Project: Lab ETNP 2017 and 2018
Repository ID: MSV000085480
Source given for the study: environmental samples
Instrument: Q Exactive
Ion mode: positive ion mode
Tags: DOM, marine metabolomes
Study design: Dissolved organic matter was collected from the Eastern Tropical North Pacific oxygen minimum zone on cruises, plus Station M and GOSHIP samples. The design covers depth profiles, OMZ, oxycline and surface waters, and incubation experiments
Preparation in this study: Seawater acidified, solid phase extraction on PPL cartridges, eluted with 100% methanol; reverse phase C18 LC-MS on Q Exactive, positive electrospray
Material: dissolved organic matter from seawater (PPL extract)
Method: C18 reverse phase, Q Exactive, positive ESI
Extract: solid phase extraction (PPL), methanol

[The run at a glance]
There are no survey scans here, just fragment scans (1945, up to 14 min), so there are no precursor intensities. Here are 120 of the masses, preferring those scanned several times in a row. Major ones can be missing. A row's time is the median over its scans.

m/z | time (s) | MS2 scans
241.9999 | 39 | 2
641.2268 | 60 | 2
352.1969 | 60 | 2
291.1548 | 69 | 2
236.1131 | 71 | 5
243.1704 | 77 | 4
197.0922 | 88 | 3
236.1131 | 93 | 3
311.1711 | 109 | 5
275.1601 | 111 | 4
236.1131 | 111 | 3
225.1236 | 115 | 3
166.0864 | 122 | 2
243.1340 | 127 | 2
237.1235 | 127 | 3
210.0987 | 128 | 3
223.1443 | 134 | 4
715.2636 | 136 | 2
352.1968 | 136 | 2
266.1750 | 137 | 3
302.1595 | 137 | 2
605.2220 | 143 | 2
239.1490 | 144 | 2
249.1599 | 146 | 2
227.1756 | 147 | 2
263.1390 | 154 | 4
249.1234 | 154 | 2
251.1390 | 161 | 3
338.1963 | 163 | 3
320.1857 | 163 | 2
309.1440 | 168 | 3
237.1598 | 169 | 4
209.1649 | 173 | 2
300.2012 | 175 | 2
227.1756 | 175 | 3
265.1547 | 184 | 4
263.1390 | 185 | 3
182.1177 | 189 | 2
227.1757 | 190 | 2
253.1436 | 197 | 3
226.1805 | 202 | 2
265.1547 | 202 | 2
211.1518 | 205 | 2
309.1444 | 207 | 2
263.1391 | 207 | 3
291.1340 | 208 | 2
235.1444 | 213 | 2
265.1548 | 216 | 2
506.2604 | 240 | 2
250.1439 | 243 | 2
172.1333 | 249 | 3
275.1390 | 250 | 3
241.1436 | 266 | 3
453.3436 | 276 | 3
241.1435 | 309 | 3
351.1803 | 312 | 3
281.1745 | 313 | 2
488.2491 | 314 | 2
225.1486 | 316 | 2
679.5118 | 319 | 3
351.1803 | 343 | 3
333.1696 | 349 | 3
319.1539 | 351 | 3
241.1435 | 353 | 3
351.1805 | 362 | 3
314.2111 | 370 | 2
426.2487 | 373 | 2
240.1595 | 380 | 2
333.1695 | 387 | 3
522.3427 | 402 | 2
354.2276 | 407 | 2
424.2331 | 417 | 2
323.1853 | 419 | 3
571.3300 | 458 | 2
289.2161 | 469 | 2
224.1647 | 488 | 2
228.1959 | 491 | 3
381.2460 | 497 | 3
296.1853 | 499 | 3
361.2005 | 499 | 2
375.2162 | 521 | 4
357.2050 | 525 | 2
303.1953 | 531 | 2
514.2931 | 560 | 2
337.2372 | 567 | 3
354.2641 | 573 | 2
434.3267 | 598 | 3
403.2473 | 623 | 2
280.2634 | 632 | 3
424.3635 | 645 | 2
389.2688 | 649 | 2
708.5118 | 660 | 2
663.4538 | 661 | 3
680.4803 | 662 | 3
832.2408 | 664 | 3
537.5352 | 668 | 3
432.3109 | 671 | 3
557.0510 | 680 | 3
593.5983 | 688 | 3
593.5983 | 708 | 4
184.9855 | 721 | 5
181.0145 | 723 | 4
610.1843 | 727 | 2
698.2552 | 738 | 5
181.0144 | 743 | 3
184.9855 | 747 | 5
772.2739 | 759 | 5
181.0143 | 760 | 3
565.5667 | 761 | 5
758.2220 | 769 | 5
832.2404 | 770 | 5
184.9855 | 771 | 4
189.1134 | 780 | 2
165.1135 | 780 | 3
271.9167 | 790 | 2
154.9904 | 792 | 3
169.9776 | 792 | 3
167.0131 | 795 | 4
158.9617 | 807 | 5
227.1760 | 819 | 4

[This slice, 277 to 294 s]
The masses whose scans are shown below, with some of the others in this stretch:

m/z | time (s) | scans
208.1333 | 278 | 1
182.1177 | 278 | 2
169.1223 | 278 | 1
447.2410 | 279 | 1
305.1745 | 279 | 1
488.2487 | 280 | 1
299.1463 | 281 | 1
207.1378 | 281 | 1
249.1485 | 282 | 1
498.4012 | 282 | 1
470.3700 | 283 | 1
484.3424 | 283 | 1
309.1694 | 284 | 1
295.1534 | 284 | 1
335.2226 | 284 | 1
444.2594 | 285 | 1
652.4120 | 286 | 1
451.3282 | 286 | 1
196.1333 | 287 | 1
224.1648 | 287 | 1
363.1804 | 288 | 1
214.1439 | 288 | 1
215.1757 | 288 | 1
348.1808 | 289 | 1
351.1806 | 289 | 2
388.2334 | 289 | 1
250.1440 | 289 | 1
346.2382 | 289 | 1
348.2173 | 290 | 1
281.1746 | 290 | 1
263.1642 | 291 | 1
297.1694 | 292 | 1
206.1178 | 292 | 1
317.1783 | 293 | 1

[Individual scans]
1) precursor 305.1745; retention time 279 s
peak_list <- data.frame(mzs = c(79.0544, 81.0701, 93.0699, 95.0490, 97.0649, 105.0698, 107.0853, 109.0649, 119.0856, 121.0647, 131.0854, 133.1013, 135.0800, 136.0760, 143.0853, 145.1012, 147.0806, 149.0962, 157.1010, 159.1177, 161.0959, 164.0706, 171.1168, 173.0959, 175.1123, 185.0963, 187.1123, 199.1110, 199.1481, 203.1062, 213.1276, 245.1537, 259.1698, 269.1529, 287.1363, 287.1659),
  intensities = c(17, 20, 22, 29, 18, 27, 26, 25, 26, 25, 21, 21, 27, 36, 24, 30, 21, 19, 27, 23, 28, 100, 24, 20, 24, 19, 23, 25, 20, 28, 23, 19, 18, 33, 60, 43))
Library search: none. No formula scored well. Neutral losses: 2 H2O to 269.1529, CH2O2 to 259.1698, C2H4O2 to 245.1537. Low-mass fragments fit 171.1168 C13H15+, 157.1010 C12H13+, 149.0962 C10H13O+, 143.0853 C11H11+, 131.0854 C10H11+, 121.0647 C8H9O+, 119.0856 C9H11+, 109.0649 C7H9O+, 107.0853 C8H11+, 105.0698 C8H9+, 97.0649 C6H9O+, 95.0490 C6H7O+, 93.0699 C7H9+, 81.0701 C6H9+, 79.0544 C6H7+.

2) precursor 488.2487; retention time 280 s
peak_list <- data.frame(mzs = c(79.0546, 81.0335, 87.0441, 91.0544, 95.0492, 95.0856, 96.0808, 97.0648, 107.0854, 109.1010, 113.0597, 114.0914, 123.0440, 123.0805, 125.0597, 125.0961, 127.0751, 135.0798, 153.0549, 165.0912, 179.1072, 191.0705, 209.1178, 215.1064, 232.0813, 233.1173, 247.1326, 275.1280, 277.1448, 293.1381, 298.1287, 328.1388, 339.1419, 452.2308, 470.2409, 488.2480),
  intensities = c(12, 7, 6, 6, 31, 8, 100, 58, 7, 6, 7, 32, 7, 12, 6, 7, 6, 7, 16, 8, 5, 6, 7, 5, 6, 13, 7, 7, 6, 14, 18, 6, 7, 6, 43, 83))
Likely formula C23H37NO10 ([M+H]+, ion C23H38NO10+).
Assigned peaks:
  79.0546: C6H7+
  81.0335: C5H5O+
  87.0441: C4H7O2+
  91.0544: C7H7+
  95.0492: C6H7O+
  95.0856: C7H11+
  96.0808: C6H10N+
  97.0648: C6H9O+
  107.0854: C8H11+
  109.1010: C8H13+
  113.0597: C6H9O2+
  114.0914: C6H12NO+
  123.0440: C7H7O2+
  123.0805: C8H11O+
  125.0597: C7H9O2+
  125.0961: C8H13O+
  127.0751: C7H11O2+
  135.0798: C9H11O+
  153.0549: C8H9O3+
  165.0912: C10H13O2+
  179.1072: C11H15O2+
  191.0705: C11H11O3+
  209.1178: C12H17O3+
  215.1064: C14H15O2+
  232.0813: C9H14NO6+
  233.1173: C14H17O3+
  247.1326: C15H19O3+
  293.1381: C16H21O5+
  298.1287: C14H20NO6+
  328.1388: C15H22NO7+
  488.2480: precursor

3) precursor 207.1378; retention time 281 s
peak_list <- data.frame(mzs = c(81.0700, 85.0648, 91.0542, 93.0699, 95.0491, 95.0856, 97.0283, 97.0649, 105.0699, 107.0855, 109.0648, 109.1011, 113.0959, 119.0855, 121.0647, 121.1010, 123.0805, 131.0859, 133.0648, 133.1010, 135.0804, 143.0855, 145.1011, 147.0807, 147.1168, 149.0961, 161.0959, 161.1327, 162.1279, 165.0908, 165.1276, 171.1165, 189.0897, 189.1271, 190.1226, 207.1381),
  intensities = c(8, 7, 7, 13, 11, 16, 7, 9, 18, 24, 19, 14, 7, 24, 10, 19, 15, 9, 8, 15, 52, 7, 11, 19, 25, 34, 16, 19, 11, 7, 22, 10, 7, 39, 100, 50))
The ion is C13H19O2+.
Assigned peaks:
  81.0700: C6H9+
  85.0648: C5H9O+
  91.0542: C7H7+
  93.0699: C7H9+
  95.0491: C6H7O+
  95.0856: C7H11+
  97.0283: C5H5O2+
  97.0649: C6H9O+
  105.0699: C8H9+
  107.0855: C8H11+
  109.0648: C7H9O+
  109.1011: C8H13+
  113.0959: C7H13O+
  119.0855: C9H11+
  121.0647: C8H9O+
  123.0805: C8H11O+
  131.0859: C10H11+
  133.0648: C9H9O+
  135.0804: C9H11O+
  143.0855: C11H11+
  147.0807: C10H11O+
  147.1168: C11H15+
  149.0961: C10H13O+
  161.0959: C11H13O+
  161.1327: C12H17+
  165.0908: C10H13O2+
  165.1276: C11H17O+
  171.1165: C13H15+
  189.1271: C13H17O+
  207.1381: precursor

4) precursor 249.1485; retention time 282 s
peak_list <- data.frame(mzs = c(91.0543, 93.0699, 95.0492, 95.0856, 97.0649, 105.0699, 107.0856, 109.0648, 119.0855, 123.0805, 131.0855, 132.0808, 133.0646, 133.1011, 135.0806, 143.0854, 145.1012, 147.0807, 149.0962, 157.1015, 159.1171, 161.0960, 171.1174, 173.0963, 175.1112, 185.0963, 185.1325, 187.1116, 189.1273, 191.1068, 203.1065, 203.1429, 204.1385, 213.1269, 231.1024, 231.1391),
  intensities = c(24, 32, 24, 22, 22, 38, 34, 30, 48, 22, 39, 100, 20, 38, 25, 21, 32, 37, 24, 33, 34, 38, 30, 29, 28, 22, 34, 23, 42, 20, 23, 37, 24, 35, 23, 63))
Likely formula C15H20O3 ([M+H]+, ion C15H21O3+).
Assigned peaks:
  91.0543: C7H7+
  93.0699: C7H9+
  95.0492: C6H7O+
  95.0856: C7H11+
  97.0649: C6H9O+
  105.0699: C8H9+
  107.0856: C8H11+
  109.0648: C7H9O+
  119.0855: C9H11+
  123.0805: C8H11O+
  131.0855: C10H11+
  133.0646: C9H9O+
  135.0806: C9H11O+
  143.0854: C11H11+
  147.0807: C10H11O+
  149.0962: C10H13O+
  157.1015: C12H13+
  161.0960: C11H13O+
  171.1174: C13H15+
  173.0963: C12H13O+
  175.1112: C12H15O+
  185.0963: C13H13O+
  185.1325: C14H17+
  187.1116: C13H15O+
  189.1273: C13H17O+
  191.1068: C12H15O2+
  203.1065: C13H15O2+
  203.1429: C14H19O+
  213.1269: C15H17O+

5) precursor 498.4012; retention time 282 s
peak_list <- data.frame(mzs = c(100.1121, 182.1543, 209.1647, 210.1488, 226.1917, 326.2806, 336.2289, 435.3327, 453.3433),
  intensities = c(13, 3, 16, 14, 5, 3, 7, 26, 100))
Best ion formula, uncertain: C25H56NO8+. The call may need more than this one scan.
Possible structures for C25H52O8 [M+NH4]+ (probability):
  CCCCCCCCCCCOCCOCCOCCOCCOCCOCCOCCO 29%
  not listed 71%
Assigned peaks:
  210.1488: C12H20NO2+
  435.3327: C23H47O7+
  453.3433: C23H49O8+

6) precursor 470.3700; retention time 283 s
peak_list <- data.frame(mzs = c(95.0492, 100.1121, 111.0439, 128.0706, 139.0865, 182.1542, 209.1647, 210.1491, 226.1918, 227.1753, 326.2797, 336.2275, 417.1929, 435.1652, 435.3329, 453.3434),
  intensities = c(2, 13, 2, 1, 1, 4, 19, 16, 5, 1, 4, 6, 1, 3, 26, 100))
Tentatively O=C1CCCCC(=O)NCCCCCCNC(=O)CCCCC(=O)NCCCCCCN1 (C24H44N4O4, [M+NH4]+). Class: Lactams.
Possible structures for C24H44N4O4 [M+NH4]+ (probability):
  O=C1CCCCC(=O)NCCCCCCNC(=O)CCCCC(=O)NCCCCCCN1 68%
  not listed 32%
Assigned peaks:
  100.1121: C6H14N+
  182.1542: C11H20NO+
  209.1647: C12H21N2O+
  210.1491: C12H20NO2+
  226.1918: C12H24N3O+
  435.3329: C24H43N4O3+
  453.3434: C24H45N4O4+

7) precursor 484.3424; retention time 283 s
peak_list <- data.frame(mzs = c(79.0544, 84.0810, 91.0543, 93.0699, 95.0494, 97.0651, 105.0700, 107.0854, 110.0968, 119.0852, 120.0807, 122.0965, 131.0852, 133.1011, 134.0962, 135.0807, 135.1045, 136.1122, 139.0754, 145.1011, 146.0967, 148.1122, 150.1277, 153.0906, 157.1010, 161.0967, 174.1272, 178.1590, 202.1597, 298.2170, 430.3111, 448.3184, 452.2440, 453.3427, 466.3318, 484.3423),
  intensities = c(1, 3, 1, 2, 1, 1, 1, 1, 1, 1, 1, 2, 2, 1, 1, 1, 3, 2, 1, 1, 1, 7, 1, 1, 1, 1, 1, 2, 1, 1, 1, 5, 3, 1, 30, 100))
The ion is C30H46NO4+.
Assigned peaks:
  79.0544: C6H7+
  84.0810: C5H10N+
  93.0699: C7H9+
  122.0965: C8H12N+
  131.0852: C10H11+
  135.1045: C9H13N+•
  136.1122: C9H14N+
  148.1122: C10H14N+
  178.1590: C12H20N+
  466.3318: C30H44NO3+
  484.3423: precursor

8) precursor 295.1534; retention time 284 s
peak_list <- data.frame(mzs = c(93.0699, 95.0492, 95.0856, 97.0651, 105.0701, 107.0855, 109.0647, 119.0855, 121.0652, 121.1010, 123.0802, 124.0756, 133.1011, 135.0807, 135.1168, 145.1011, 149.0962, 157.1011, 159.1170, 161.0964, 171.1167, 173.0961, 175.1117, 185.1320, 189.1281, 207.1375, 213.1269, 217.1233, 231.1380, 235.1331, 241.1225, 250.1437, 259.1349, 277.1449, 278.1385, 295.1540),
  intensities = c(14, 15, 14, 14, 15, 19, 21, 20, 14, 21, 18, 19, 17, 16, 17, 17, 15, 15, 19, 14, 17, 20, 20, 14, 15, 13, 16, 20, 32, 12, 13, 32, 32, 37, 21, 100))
Likely formula C16H22O5 ([M+H]+, ion C16H23O5+).
Possible structures for C16H22O5 [M+H]+ (probability):
  CC1=C(C=O)OC2OC3(C)CCC4C(C)CCC1C24OO3 19%
  C=C1C(=O)OC2OC3(C)CCC4C(C)CCC1(C)C24OO3 17%
  CC=C1C(=O)OC2OC3(C)CCC4C(C)CCC1C24OO3 4%
  not listed 60%
Assigned peaks:
  93.0699: C7H9+
  95.0492: C6H7O+
  95.0856: C7H11+
  97.0651: C6H9O+
  105.0701: C8H9+
  107.0855: C8H11+
  109.0647: C7H9O+
  119.0855: C9H11+
  121.0652: C8H9O+
  123.0802: C8H11O+
  135.0807: C9H11O+
  135.1168: C10H15+
  149.0962: C10H13O+
  157.1011: C12H13+
  161.0964: C11H13O+
  171.1167: C13H15+
  173.0961: C12H13O+
  175.1117: C12H15O+
  185.1320: C14H17+
  189.1281: C13H17O+
  207.1375: C13H19O2+
  213.1269: C15H17O+
  231.1380: C15H19O2+
  235.1331: C14H19O3+
  241.1225: C16H17O2+
  295.1540: precursor

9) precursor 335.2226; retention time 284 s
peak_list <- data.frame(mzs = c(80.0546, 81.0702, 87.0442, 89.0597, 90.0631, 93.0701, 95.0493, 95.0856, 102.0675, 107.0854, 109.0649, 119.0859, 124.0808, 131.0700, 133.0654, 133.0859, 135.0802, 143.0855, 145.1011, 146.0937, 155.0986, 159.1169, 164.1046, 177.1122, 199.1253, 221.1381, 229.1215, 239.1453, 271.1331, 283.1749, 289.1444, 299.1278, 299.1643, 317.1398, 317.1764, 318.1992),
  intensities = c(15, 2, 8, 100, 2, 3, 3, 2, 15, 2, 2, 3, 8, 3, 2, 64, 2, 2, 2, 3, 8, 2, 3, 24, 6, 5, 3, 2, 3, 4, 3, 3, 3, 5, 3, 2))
Likely formula C20H30O4 ([M+H]+, ion C20H31O4+).
Possible structures for C20H30O4 [M+H]+ (probability):
  Prostaglandin J2, CCCCCC(O)C=CC1C(=O)C=CC1CC=CCCCC(=O)O 27%
  not listed 73%
Assigned peaks:
  87.0442: C4H7O2+

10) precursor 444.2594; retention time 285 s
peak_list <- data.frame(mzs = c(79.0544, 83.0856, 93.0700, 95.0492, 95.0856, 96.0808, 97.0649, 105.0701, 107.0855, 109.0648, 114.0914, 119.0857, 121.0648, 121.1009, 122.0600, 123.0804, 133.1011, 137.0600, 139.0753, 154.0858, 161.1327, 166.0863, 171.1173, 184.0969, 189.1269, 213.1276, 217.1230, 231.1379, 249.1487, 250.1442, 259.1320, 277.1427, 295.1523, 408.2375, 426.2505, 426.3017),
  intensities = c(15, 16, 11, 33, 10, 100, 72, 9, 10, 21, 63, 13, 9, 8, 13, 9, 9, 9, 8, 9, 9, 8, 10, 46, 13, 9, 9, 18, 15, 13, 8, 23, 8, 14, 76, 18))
The ion is C22H38NO8+.
Assigned peaks:
  79.0544: C6H7+
  83.0856: C6H11+
  93.0700: C7H9+
  95.0492: C6H7O+
  95.0856: C7H11+
  96.0808: C6H10N+
  97.0649: C6H9O+
  105.0701: C8H9+
  107.0855: C8H11+
  109.0648: C7H9O+
  114.0914: C6H12NO+
  119.0857: C9H11+
  121.0648: C8H9O+
  122.0600: C7H8NO+
  123.0804: C8H11O+
  137.0600: C8H9O2+
  139.0753: C8H11O2+
  154.0858: C8H12NO2+
  161.1327: C12H17+
  166.0863: C9H12NO2+
  171.1173: C13H15+
  184.0969: C9H14NO3+
  189.1269: C13H17O+
  213.1276: C15H17O+
  217.1230: C14H17O2+
  231.1379: C15H19O2+
  249.1487: C15H21O3+
  250.1442: C14H20NO3+
  408.2375: C22H34NO6+

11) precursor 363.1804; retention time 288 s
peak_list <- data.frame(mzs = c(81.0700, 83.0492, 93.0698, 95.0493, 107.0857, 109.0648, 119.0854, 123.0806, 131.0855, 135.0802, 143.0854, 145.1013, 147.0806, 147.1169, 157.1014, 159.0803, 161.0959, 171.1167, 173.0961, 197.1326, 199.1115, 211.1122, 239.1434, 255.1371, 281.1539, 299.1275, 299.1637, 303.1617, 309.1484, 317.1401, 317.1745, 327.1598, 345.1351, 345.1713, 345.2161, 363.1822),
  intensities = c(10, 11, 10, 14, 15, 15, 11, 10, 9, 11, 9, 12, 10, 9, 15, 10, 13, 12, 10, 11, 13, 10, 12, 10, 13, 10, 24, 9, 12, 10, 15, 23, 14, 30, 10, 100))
Likely formula C20H26O6 ([M+H]+, ion C20H27O6+).
Assigned peaks:
  81.0700: C6H9+
  83.0492: C5H7O+
  93.0698: C7H9+
  95.0493: C6H7O+
  107.0857: C8H11+
  109.0648: C7H9O+
  119.0854: C9H11+
  123.0806: C8H11O+
  131.0855: C10H11+
  135.0802: C9H11O+
  143.0854: C11H11+
  147.0806: C10H11O+
  147.1169: C11H15+
  157.1014: C12H13+
  159.0803: C11H11O+
  161.0959: C11H13O+
  171.1167: C13H15+
  173.0961: C12H13O+
  197.1326: C15H17+
  199.1115: C14H15O+
  211.1122: C15H15O+
  239.1434: C17H19O+
  255.1371: C17H19O2+
  281.1539: C19H21O2+
  299.1275: C18H19O4+
  299.1637: C19H23O3+
  309.1484: C20H21O3+
  317.1745: C19H25O4+
  327.1598: C20H23O4+
  363.1822: precursor

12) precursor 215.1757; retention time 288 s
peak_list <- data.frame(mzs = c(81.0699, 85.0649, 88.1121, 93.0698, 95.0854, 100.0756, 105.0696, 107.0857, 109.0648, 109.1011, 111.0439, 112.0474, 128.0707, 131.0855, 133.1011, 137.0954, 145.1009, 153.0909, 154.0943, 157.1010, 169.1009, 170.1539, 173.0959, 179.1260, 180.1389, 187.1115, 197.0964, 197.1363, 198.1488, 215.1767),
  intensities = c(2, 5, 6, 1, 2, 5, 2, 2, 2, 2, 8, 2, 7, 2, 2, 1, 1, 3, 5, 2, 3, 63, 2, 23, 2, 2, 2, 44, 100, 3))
Likely formula C11H22N2O2 ([M+H]+, ion C11H23N2O2+).
Possible structures for C11H22N2O2 [M+H]+ (probability):
  N'-pentylhexanediamide, CCCCCNC(=O)CCCCC(N)=O 21%
  N'-(3-methylbutyl)hexanediamide, CC(C)CCNC(=O)CCCCC(N)=O 3%
  not listed 76%
Assigned peaks:
  85.0649: C5H9O+
  88.1121: C5H14N+
  100.0756: C5H10NO+
  111.0439: C6H7O2+
  128.0707: C6H10NO2+
  170.1539: C10H20NO+
  198.1488: C11H20NO2+
  215.1767: precursor

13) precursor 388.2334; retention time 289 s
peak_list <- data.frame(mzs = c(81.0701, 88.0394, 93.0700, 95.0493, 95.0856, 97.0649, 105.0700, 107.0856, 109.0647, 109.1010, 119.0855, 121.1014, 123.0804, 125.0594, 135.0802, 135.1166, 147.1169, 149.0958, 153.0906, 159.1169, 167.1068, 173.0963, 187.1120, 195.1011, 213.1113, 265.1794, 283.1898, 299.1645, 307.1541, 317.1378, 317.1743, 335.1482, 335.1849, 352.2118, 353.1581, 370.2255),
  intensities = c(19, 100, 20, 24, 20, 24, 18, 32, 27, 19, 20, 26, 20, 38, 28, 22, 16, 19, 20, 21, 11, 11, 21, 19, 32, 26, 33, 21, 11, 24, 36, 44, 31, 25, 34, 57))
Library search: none. No formula scored well. Neutral losses: 2 H2O to 352.2118. Low-mass fragments fit 149.0958 C10H13O+, 147.1169 C11H15+, 135.1166 C10H15+, 135.0802 C9H11O+, 125.0594 C7H9O2+, 123.0804 C8H11O+, 119.0855 C9H11+, 109.1010 C8H13+, 109.0647 C7H9O+, 107.0856 C8H11+, 105.0700 C8H9+, 97.0649 C6H9O+, 95.0856 C7H11+, 95.0493 C6H7O+, 93.0700 C7H9+, 88.0394 C3H6NO2+, 81.0701 C6H9+.

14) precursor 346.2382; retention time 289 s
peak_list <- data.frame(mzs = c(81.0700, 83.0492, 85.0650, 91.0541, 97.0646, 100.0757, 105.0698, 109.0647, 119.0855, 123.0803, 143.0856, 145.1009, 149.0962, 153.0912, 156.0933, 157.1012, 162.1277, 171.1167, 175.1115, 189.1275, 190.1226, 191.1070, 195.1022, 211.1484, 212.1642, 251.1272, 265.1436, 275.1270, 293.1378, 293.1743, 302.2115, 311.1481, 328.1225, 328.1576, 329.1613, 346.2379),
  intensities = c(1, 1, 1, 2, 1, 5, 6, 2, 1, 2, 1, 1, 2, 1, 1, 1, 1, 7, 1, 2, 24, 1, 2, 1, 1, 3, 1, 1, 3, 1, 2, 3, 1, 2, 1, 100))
The ion is C21H32NO3+.
Assigned peaks:
  81.0700: C6H9+
  85.0650: C5H9O+
  91.0541: C7H7+
  100.0757: C5H10NO+
  105.0698: C8H9+
  109.0647: C7H9O+
  119.0855: C9H11+
  123.0803: C8H11O+
  149.0962: C10H13O+
  153.0912: C9H13O2+
  157.1012: C12H13+
  162.1277: C11H16N+
  171.1167: C13H15+
  175.1115: C12H15O+
  189.1275: C13H17O+
  190.1226: C12H16NO+
  195.1022: C11H15O3+
  211.1484: C16H19+
  212.1642: C12H22NO2+
  302.2115: C19H28NO2+
  346.2379: precursor

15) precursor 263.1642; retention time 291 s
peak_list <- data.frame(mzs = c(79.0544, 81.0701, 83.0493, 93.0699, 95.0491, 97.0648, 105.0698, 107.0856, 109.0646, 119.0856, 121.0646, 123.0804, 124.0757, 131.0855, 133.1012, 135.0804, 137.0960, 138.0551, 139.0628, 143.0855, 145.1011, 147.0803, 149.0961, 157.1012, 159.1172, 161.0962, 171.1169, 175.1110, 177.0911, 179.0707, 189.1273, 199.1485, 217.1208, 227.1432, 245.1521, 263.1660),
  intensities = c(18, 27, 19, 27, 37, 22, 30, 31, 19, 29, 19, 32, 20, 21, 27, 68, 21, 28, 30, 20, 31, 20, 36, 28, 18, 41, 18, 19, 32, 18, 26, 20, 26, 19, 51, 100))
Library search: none. No formula scored well. Neutral losses: 2 H2O to 227.1432, CH2O2 + H2O to 199.1485. Low-mass fragments fit 171.1169 C13H15+, 157.1012 C12H13+, 149.0961 C10H13O+, 143.0855 C11H11+, 137.0960 C9H13O+, 135.0804 C9H11O+, 131.0855 C10H11+, 123.0804 C8H11O+, 121.0646 C8H9O+, 119.0856 C9H11+, 109.0646 C7H9O+, 107.0856 C8H11+, 105.0698 C8H9+, 97.0648 C6H9O+, 95.0491 C6H7O+, 93.0699 C7H9+, 83.0493 C5H7O+, 81.0701 C6H9+, 79.0544 C6H7+.

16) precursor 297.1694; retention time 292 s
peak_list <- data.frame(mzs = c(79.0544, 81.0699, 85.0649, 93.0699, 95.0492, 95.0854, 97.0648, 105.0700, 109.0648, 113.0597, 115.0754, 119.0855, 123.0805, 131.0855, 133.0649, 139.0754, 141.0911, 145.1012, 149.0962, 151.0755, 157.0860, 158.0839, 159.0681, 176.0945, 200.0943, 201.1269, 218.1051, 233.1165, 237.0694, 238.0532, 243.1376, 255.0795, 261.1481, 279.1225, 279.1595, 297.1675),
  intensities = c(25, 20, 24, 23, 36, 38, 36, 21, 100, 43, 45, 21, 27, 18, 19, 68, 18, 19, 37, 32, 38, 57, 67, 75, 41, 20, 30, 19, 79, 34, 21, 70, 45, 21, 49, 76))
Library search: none. No formula scored well. Neutral losses: H2O to 279.1595, 2 H2O to 261.1481, 3 H2O to 243.1376. Low-mass fragments fit 157.0860 C8H13O3+, 149.0962 C10H13O+, 141.0911 C8H13O2+, 131.0855 C10H11+, 123.0805 C8H11O+, 119.0855 C9H11+, 115.0754 C6H11O2+, 113.0597 C6H9O2+, 109.0648 C7H9O+, 105.0700 C8H9+, 97.0648 C6H9O+, 95.0854 C7H11+, 95.0492 C6H7O+, 93.0699 C7H9+, 85.0649 C5H9O+, 81.0699 C6H9+, 79.0544 C6H7+.

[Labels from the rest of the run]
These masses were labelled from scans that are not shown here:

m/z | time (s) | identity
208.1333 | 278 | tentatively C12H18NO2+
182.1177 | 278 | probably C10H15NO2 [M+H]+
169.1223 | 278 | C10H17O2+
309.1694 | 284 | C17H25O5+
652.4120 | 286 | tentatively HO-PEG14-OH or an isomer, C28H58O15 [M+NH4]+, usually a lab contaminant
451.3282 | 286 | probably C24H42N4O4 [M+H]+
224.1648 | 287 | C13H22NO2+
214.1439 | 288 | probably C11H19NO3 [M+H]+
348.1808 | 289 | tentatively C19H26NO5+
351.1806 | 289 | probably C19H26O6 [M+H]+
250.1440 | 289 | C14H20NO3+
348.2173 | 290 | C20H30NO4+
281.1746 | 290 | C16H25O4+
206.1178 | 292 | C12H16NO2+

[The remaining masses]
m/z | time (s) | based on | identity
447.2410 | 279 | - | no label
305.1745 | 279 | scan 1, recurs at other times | no label (perhaps background, or a peak's tail)
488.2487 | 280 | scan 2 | probably C23H37NO10 [M+H]+
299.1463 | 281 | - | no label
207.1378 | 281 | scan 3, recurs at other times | C13H19O2+ (perhaps background, or a peak's tail)
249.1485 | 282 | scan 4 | probably C15H20O3 [M+H]+
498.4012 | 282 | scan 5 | tentatively C25H56NO8+
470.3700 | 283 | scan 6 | tentatively O=C1CCCCC(=O)NCCCCCCNC(=O)CCCCC(=O)NCCCCCCN1, C24H44N4O4 [M+NH4]+, usually a lab contaminant
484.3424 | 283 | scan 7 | C30H46NO4+
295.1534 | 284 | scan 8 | probably C16H22O5 [M+H]+
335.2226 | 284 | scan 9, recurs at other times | probably C20H30O4 [M+H]+ (perhaps background, or a peak's tail)
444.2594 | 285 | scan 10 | C22H38NO8+
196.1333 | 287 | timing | probably [M+H-H2O]+ of the molecule that gives 214.1439 (C11H19NO3)
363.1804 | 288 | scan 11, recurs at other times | probably C20H26O6 [M+H]+ (perhaps background, or a peak's tail)
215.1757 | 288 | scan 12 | probably C11H22N2O2 [M+H]+
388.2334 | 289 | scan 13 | no label
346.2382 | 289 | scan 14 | C21H32NO3+
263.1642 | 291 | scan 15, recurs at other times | no label (perhaps background, or a peak's tail)
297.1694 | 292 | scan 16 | no label
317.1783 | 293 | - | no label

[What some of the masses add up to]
- At 288 s, 2 masses probably come from one molecule, C11H19NO3: 214.1439 [M+H]+ and 196.1333 [M+H-H2O]+.